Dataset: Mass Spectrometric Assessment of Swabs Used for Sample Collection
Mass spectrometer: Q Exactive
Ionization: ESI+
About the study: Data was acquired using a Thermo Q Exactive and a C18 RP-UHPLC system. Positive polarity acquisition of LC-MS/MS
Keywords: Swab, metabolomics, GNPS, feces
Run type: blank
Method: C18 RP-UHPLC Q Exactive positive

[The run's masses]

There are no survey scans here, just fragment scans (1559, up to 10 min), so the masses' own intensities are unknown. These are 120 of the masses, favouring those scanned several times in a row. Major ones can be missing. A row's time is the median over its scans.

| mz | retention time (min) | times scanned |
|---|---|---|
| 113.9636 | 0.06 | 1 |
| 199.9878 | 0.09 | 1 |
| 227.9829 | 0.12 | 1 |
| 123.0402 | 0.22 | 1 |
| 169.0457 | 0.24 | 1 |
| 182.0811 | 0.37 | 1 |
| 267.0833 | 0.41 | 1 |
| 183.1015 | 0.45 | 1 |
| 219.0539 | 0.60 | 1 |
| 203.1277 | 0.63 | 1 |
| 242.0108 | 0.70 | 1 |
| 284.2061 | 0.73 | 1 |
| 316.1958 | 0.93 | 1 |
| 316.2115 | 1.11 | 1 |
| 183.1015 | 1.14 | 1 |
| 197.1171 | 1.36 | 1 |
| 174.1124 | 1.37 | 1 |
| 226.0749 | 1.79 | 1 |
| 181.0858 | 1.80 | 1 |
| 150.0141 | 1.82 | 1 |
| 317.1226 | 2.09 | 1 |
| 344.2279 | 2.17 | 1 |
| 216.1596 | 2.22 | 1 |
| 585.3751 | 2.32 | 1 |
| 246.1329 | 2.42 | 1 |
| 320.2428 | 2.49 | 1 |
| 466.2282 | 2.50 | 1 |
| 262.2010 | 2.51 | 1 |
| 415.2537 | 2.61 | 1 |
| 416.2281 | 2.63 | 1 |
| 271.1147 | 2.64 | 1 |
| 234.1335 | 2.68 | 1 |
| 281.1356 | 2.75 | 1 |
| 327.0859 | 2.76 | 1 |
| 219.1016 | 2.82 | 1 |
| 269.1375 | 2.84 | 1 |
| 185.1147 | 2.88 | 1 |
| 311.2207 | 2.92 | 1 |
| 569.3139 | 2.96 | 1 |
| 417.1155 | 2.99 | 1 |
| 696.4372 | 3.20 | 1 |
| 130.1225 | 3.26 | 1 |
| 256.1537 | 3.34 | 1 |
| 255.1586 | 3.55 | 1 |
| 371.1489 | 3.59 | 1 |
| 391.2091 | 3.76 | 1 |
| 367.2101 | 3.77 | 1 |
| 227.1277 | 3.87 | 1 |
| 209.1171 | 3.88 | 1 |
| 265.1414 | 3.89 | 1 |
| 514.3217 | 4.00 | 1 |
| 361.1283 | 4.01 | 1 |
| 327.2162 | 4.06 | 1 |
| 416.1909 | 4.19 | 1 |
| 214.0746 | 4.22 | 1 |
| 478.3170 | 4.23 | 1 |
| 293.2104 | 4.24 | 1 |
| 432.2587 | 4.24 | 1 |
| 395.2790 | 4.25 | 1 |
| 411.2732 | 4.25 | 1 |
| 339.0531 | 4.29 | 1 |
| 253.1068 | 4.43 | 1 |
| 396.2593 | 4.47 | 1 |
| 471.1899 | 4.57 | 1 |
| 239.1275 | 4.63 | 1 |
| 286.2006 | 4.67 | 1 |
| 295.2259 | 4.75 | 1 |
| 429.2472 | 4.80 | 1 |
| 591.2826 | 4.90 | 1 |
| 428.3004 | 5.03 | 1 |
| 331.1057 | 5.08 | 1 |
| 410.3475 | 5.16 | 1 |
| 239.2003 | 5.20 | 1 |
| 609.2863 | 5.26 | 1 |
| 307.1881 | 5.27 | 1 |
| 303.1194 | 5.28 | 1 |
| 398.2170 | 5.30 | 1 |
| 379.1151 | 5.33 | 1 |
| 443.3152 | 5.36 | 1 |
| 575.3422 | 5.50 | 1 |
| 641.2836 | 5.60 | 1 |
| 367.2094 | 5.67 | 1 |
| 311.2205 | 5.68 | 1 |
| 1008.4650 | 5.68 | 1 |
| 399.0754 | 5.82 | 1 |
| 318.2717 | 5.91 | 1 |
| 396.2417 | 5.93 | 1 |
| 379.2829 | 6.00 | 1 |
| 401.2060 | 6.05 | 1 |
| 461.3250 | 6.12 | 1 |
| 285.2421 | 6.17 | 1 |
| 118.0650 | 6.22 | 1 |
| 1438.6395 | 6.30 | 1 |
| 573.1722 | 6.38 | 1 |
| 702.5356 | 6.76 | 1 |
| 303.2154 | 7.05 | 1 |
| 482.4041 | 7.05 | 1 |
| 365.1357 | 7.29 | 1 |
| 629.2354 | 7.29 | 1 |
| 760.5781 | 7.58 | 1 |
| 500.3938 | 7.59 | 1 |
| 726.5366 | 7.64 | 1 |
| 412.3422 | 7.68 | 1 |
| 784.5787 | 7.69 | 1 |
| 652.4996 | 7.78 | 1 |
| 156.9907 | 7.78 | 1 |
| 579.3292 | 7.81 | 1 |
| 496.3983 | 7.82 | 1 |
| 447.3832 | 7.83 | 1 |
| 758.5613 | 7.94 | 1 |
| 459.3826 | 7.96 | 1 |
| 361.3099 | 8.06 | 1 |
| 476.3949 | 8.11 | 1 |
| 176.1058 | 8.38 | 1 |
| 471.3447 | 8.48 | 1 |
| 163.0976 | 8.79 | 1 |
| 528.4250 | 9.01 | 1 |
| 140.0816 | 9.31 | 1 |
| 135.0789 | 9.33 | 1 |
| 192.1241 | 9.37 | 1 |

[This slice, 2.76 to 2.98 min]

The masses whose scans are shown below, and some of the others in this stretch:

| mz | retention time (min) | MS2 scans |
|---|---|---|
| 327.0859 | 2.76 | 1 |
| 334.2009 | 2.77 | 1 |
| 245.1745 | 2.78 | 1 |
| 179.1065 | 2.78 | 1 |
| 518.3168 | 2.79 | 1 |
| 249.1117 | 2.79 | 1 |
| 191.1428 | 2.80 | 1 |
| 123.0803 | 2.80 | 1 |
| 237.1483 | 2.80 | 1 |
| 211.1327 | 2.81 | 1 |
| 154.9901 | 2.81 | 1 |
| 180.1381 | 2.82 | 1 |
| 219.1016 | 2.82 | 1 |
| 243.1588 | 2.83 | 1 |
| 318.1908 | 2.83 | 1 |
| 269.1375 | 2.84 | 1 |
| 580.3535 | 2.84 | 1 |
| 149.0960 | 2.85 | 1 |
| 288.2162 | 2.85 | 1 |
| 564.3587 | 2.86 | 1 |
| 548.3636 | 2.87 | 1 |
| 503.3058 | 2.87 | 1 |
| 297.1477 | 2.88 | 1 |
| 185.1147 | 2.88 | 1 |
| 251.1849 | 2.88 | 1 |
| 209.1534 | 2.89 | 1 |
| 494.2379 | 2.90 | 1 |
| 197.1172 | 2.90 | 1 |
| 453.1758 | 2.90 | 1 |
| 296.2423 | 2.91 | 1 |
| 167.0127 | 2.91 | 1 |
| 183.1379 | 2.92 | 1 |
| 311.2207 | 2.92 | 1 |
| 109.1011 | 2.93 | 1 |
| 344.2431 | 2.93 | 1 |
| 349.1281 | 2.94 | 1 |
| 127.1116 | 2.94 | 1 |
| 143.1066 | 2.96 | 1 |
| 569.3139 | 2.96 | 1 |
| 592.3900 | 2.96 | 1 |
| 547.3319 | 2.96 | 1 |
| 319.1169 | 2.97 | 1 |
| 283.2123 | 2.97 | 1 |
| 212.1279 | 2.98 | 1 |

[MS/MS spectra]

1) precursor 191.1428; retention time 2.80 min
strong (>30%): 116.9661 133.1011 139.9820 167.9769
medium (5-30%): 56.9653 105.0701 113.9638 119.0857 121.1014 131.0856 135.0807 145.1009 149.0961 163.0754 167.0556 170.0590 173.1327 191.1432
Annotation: The ion is C13H19O+.

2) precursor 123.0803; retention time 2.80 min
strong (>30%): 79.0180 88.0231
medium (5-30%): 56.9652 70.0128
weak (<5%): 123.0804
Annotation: C8H11O+; most likely C8H10O as [M+H]+. No structure assigned. Much of the strong signal is not assigned to this ion.

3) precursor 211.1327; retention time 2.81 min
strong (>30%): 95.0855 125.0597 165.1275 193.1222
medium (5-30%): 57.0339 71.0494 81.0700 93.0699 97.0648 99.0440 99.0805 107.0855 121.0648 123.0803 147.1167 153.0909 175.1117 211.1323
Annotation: Level 3: related to the [M+H-H2O]+ ion of 2-(6-hydroxy-6-methyloctyl)-2H-furan-5-one, CCC(C)(O)CCCCCC1C=CC(=O)O1, with +O -CH2 (+1.9793 Da). Ion formula C12H19O3+. The formula is firmer than the structure.
Peak assignments:
57.0339 = C3H5O+
71.0494 = C4H7O+
81.0700 = C6H9+
93.0699 = C7H9+
95.0855 = C7H11+
97.0648 = C6H9O+
99.0440 = C5H7O2+
99.0805 = C6H11O+
107.0855 = C8H11+
121.0648 = C8H9O+
123.0803 = C8H11O+
125.0597 = C7H9O2+
147.1167 = C11H15+
153.0909 = C9H13O2+
165.1275 = C11H17O+
175.1117 = C12H15O+
193.1222 = C12H17O2+
211.1323 = precursor

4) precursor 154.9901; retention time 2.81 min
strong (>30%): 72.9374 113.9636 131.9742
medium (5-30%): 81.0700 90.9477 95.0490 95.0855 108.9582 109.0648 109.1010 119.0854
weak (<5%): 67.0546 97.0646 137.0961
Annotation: Likely inorganic or metal-containing ion. (p = 0.80)

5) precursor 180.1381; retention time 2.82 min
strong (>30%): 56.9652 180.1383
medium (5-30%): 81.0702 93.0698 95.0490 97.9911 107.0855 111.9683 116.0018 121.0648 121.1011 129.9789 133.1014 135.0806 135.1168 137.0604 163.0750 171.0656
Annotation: Best ion formula, uncertain: C11H18NO+.

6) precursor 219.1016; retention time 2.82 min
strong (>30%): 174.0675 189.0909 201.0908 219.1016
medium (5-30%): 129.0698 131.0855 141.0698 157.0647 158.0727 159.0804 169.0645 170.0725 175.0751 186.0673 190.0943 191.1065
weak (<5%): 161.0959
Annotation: The ion is C13H15O3+. (p = 1.00).
Peak assignments:
129.0698 = C10H9+
131.0855 = C10H11+
141.0698 = C11H9+
157.0647 = C11H9O+
159.0804 = C11H11O+
169.0645 = C12H9O+
174.0675 = C11H10O2+•
175.0751 = C11H11O2+
186.0673 = C12H10O2+•
189.0909 = C12H13O2+
191.1065 = C12H15O2+
201.0908 = C13H13O2+
219.1016 = precursor

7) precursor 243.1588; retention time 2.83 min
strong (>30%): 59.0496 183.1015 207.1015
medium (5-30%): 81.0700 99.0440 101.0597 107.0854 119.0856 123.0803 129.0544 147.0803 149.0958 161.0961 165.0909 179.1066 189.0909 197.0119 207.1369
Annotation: The ion is C13H23O4+. (p = 0.96).
Peak assignments:
59.0496 = C3H7O+
81.0700 = C6H9+
99.0440 = C5H7O2+
101.0597 = C5H9O2+
107.0854 = C8H11+
119.0856 = C9H11+
123.0803 = C8H11O+
129.0544 = C6H9O3+
147.0803 = C10H11O+
149.0958 = C10H13O+
161.0961 = C11H13O+
165.0909 = C10H13O2+
179.1066 = C11H15O2+
183.1015 = C10H15O3+
207.1369 = C13H19O2+

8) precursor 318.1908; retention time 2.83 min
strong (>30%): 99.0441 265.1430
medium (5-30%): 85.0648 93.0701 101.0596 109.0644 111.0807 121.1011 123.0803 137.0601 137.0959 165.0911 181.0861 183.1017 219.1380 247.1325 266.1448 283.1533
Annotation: C15H28NO6+; most likely C15H24O6 as [M+NH4]+. No structure assigned. (p = 0.98).
Peak assignments:
85.0648 = C5H9O+
93.0701 = C7H9+
99.0441 = C5H7O2+
101.0596 = C5H9O2+
109.0644 = C7H9O+
111.0807 = C7H11O+
121.1011 = C9H13+
123.0803 = C8H11O+
137.0601 = C8H9O2+
137.0959 = C9H13O+
165.0911 = C10H13O2+
183.1017 = C10H15O3+
219.1380 = C14H19O2+
247.1325 = C15H19O3+
265.1430 = C15H21O4+
283.1533 = C15H23O5+

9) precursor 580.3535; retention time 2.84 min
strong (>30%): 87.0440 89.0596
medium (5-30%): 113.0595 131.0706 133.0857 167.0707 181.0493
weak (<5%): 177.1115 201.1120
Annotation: Best ion formula, uncertain: C24H54NO14+. (p = 0.66). Likely class: Organooxygen compounds.
Peak assignments:
87.0440 = C4H7O2+
89.0596 = C4H9O2+
113.0595 = C6H9O2+
131.0706 = C6H11O3+
133.0857 = C6H13O3+
167.0707 = C9H11O3+
177.1115 = C8H17O4+
181.0493 = C9H9O4+
201.1120 = C10H17O4+
Possible structures for C24H50O14 [M+NH4]+ (probability):
OCCOCCOCCOCCOCCOCCOCCOCCOCCOCCOCCOCCOO: 20%
OCCOCCOCCOCCOCCOCCOOCCOCCOCCOCCOCCOCCO: 4%
other: 76%

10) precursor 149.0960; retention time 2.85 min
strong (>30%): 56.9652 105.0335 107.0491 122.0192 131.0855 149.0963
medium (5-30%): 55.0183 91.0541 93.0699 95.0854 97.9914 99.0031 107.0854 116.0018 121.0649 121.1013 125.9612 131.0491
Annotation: The ion is C10H13O+. (p = 1.00).
Peak assignments:
55.0183 = C3H3O+
91.0541 = C7H7+
93.0699 = C7H9+
95.0854 = C7H11+
105.0335 = C7H5O+
107.0491 = C7H7O+
107.0854 = C8H11+
121.0649 = C8H9O+
121.1013 = C9H13+
131.0855 = C10H11+
149.0963 = precursor

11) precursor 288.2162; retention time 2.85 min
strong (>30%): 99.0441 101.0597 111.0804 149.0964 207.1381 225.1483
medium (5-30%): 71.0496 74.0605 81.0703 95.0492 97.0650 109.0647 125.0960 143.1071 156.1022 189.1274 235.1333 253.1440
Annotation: Best ion formula, uncertain: C15H30NO4+. (p = 0.81).
Peak assignments:
71.0496 = C4H7O+
81.0703 = C6H9+
95.0492 = C6H7O+
97.0650 = C6H9O+
99.0441 = C5H7O2+
101.0597 = C5H9O2+
109.0647 = C7H9O+
111.0804 = C7H11O+
125.0960 = C8H13O+
143.1071 = C8H15O2+
149.0964 = C10H13O+
156.1022 = C8H14NO2+
189.1274 = C13H17O+
207.1381 = C13H19O2+
225.1483 = C13H21O3+

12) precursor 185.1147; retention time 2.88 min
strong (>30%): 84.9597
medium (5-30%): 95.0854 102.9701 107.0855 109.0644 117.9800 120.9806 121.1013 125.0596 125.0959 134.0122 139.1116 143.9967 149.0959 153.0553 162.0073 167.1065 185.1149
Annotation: Likely inorganic or metal-containing ion. This scan alone may not settle the call. (p = 0.78)

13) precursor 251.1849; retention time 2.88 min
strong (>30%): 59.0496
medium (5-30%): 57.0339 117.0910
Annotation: C12H27O5+; most likely C12H26O5 as [M+H]+. No structure assigned. (p = 0.99). Likely class: Organooxygen compounds.
Peak assignments:
57.0339 = C3H5O+
59.0496 = C3H7O+
117.0910 = C6H13O2+
Possible structures for C12H26O5 [M+H]+ (probability):
Tetrapropylene glycol, CC(O)COC(C)COC(C)COC(C)CO: 48%
CC(O)COCC(C)OC(C)COCC(C)O: 5%
1-[2-[2-(2-hydroxypropoxy)propoxy]propoxy]propan-2-ol, CC(O)COCC(C)OCC(C)OCC(C)O: 4%
CC(O)COC(C)COCC(C)OCC(C)O: 4%
other: 39%

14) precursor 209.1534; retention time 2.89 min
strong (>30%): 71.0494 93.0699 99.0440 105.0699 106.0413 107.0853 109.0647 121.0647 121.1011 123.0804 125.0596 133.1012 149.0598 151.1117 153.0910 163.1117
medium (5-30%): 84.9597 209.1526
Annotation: The ion is C13H21O2+. (p = 1.00).
Peak assignments:
71.0494 = C4H7O+
93.0699 = C7H9+
99.0440 = C5H7O2+
105.0699 = C8H9+
106.0413 = C7H6O+•
107.0853 = C8H11+
109.0647 = C7H9O+
121.0647 = C8H9O+
121.1011 = C9H13+
123.0804 = C8H11O+
125.0596 = C7H9O2+
133.1012 = C10H13+
151.1117 = C10H15O+
153.0910 = C9H13O2+
163.1117 = C11H15O+
209.1526 = precursor

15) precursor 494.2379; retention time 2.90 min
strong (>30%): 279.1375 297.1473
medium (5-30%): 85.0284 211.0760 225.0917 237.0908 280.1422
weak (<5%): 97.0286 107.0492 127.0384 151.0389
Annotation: C25H36NO9+; most likely C25H32O9 as [M+NH4]+. No structure assigned. Much of the strong signal is not assigned to this ion.

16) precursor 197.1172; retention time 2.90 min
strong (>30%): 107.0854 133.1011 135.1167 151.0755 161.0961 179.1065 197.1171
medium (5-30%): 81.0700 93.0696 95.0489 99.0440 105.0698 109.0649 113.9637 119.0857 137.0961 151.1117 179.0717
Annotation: Level 3: C11H16O3 | [M+H]+ | Loliolide or isomer | CC1(C)CC(O)CC2(C)OC(=O)C=C12. Compound class: Benzofurans.
Peak assignments:
81.0700 = C6H9+
93.0696 = C7H9+
95.0489 = C6H7O+
99.0440 = C5H7O2+
105.0698 = C8H9+
107.0854 = C8H11+
109.0649 = C7H9O+
119.0857 = C9H11+
133.1011 = C10H13+
135.1167 = C10H15+
137.0961 = C9H13O+
151.0755 = C9H11O2+
151.1117 = C10H15O+
161.0961 = C11H13O+
179.1065 = C11H15O2+
197.1171 = precursor

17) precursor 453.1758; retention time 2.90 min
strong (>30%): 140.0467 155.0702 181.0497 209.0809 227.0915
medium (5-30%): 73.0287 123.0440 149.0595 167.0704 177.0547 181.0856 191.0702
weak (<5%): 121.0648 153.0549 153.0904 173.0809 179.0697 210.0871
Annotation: The ion is C22H29O10+. (p = 1.00). Likely class: Organooxygen compounds.
Peak assignments:
73.0287 = C3H5O2+
121.0648 = C8H9O+
123.0440 = C7H7O2+
140.0467 = C7H8O3+•
149.0595 = C9H9O2+
153.0549 = C8H9O3+
155.0702 = C8H11O3+
167.0704 = C9H11O3+
173.0809 = C8H13O4+
177.0547 = C10H9O3+
179.0697 = C10H11O3+
181.0497 = C9H9O4+
181.0856 = C10H13O3+
191.0702 = C11H11O3+
209.0809 = C11H13O4+
227.0915 = C11H15O5+

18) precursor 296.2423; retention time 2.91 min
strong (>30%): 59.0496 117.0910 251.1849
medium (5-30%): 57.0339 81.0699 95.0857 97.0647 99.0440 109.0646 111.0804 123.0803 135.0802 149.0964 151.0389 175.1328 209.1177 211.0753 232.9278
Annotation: Best ion formula, uncertain: C14H34NO5+. This scan alone may not settle the call. (p = 0.74).
Peak assignments:
57.0339 = C3H5O+
59.0496 = C3H7O+
81.0699 = C6H9+
95.0857 = C7H11+
97.0647 = C6H9O+
99.0440 = C5H7O2+
109.0646 = C7H9O+
111.0804 = C7H11O+
117.0910 = C6H13O2+
123.0803 = C8H11O+
135.0802 = C9H11O+
149.0964 = C10H13O+
251.1849 = C12H27O5+
Possible structures for C14H30O5 [M+NH4]+ (probability):
CCOCC(C)OCC(C)OCC(C)OCC(C)O: 25%
2-[2-[2-(2-ethoxypropoxy)propoxy]propoxy]propan-1-ol, CCOC(C)COC(C)COC(C)COC(C)CO: 15%
other: 60%

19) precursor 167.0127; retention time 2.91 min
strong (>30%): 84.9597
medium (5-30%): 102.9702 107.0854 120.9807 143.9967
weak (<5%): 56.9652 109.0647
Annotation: Likely inorganic or metal-containing ion. (p = 0.80)

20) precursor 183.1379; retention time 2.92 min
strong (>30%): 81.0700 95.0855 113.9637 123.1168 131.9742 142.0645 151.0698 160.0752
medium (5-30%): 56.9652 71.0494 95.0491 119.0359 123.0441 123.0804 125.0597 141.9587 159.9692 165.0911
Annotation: C11H19O2+; most likely C11H18O2 as [M+H]+. No structure assigned. Much of the strong signal is not assigned to this ion.

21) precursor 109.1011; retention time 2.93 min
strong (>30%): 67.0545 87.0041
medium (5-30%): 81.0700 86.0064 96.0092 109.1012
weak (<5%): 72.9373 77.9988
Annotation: The ion is C8H13+. This scan alone may not settle the call. Much of the strong signal is not assigned to this ion.

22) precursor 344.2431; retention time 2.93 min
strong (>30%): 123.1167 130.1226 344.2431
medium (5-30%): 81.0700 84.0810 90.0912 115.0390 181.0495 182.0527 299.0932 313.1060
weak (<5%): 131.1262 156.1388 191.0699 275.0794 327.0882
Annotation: C18H34NO5+; most likely C18H33NO5 as [M+H]+. No structure assigned. This scan alone may not settle the call. (p = 0.86).
Peak assignments:
81.0700 = C6H9+
84.0810 = C5H10N+
90.0912 = C4H12NO+
115.0390 = C5H7O3+
123.1167 = C9H15+
130.1226 = C7H16NO+
156.1388 = C9H18NO+
181.0495 = C9H9O4+
344.2431 = precursor

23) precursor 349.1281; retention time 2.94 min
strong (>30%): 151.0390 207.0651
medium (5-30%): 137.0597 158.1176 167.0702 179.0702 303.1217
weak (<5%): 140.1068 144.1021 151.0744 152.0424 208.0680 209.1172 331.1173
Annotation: C18H21O7+; most likely C18H20O7 as [M+H]+. No structure assigned. (p = 0.95).
Peak assignments:
137.0597 = C8H9O2+
151.0390 = C8H7O3+
167.0702 = C9H11O3+
179.0702 = C10H11O3+
207.0651 = C11H11O4+
209.1172 = C12H17O3+
303.1217 = C17H19O5+
331.1173 = C18H19O6+
Possible structures for C18H20O7 [M+H]+ (probability):
COc1cc(C(=O)C(CO)c2cc(OC)c(O)c(OC)c2)ccc1O: 12%
other: 88%

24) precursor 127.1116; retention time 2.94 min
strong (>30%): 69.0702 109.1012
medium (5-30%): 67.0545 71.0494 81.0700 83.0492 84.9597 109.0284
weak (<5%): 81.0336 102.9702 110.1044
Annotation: The ion is C8H15O+. (p = 1.00).
Peak assignments:
67.0545 = C5H7+
69.0702 = C5H9+
71.0494 = C4H7O+
81.0700 = C6H9+
83.0492 = C5H7O+
109.1012 = C8H13+

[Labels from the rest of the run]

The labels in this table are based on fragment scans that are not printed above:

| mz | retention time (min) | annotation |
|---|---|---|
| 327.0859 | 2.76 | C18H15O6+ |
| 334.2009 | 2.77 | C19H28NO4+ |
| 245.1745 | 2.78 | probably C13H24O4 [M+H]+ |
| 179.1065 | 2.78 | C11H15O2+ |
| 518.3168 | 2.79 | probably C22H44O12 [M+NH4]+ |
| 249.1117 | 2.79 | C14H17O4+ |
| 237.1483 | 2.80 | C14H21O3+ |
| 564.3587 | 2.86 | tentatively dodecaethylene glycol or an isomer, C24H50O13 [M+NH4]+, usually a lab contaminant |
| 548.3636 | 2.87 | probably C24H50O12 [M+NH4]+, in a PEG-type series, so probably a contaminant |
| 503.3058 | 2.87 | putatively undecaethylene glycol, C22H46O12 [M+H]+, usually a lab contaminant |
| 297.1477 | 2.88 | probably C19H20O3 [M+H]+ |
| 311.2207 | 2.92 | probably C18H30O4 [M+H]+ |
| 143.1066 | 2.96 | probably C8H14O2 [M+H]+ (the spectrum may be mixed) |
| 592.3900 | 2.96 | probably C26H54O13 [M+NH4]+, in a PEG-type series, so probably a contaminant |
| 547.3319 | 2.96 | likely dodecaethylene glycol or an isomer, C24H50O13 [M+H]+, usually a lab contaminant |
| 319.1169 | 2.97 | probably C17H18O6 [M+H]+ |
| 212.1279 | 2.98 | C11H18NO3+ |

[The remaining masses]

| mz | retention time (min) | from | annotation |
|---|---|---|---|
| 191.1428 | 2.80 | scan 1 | probably C13H19O+ |
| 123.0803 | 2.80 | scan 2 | probably C8H10O [M+H]+ (the spectrum may be mixed) |
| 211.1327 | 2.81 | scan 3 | C12H19O3+ |
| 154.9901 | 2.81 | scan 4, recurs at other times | probably an inorganic or metal-containing ion (perhaps background, or a peak's tail) |
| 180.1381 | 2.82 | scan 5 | tentatively C11H18NO+ |
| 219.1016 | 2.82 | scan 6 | C13H15O3+ |
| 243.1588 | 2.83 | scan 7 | C13H23O4+ |
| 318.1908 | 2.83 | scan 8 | probably C15H24O6 [M+NH4]+ |
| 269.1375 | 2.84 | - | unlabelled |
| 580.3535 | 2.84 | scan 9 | tentatively C24H54NO14+ |
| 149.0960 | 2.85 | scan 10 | C10H13O+ |
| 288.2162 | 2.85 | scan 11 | tentatively C15H30NO4+ |
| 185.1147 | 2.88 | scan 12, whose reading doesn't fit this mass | unlabelled |
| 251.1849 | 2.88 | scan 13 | probably C12H26O5 [M+H]+ |
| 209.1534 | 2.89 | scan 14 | C13H21O2+ |
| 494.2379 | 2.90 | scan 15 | probably C25H32O9 [M+NH4]+ (the spectrum may be mixed) |
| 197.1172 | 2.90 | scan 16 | tentatively Loliolide or an isomer, C11H16O3 [M+H]+ |
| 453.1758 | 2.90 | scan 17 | C22H29O10+ |
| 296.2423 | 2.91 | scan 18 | tentatively C14H34NO5+ |
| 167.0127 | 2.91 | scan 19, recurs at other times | probably an inorganic or metal-containing ion (perhaps background, or a peak's tail) |
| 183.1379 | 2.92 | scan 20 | probably C11H18O2 [M+H]+ (the spectrum may be mixed) |
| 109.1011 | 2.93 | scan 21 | probably C8H13+ (the spectrum may be mixed) |
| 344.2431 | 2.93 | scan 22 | probably C18H33NO5 [M+H]+ |
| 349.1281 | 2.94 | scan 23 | probably C18H20O7 [M+H]+ |
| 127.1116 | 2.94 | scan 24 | C8H15O+ |
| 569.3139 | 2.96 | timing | probably [M+Na]+ of the molecule that gives 547.3319 (likely dodecaethylene glycol or an isomer), usually a lab contaminant |
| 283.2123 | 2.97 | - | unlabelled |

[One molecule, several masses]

- At 2.96 min, 2 masses probably come from one molecule, likely dodecaethylene glycol or an isomer (C24H50O13), usually a lab contaminant: 547.3319 [M+H]+ and 569.3139 [M+Na]+.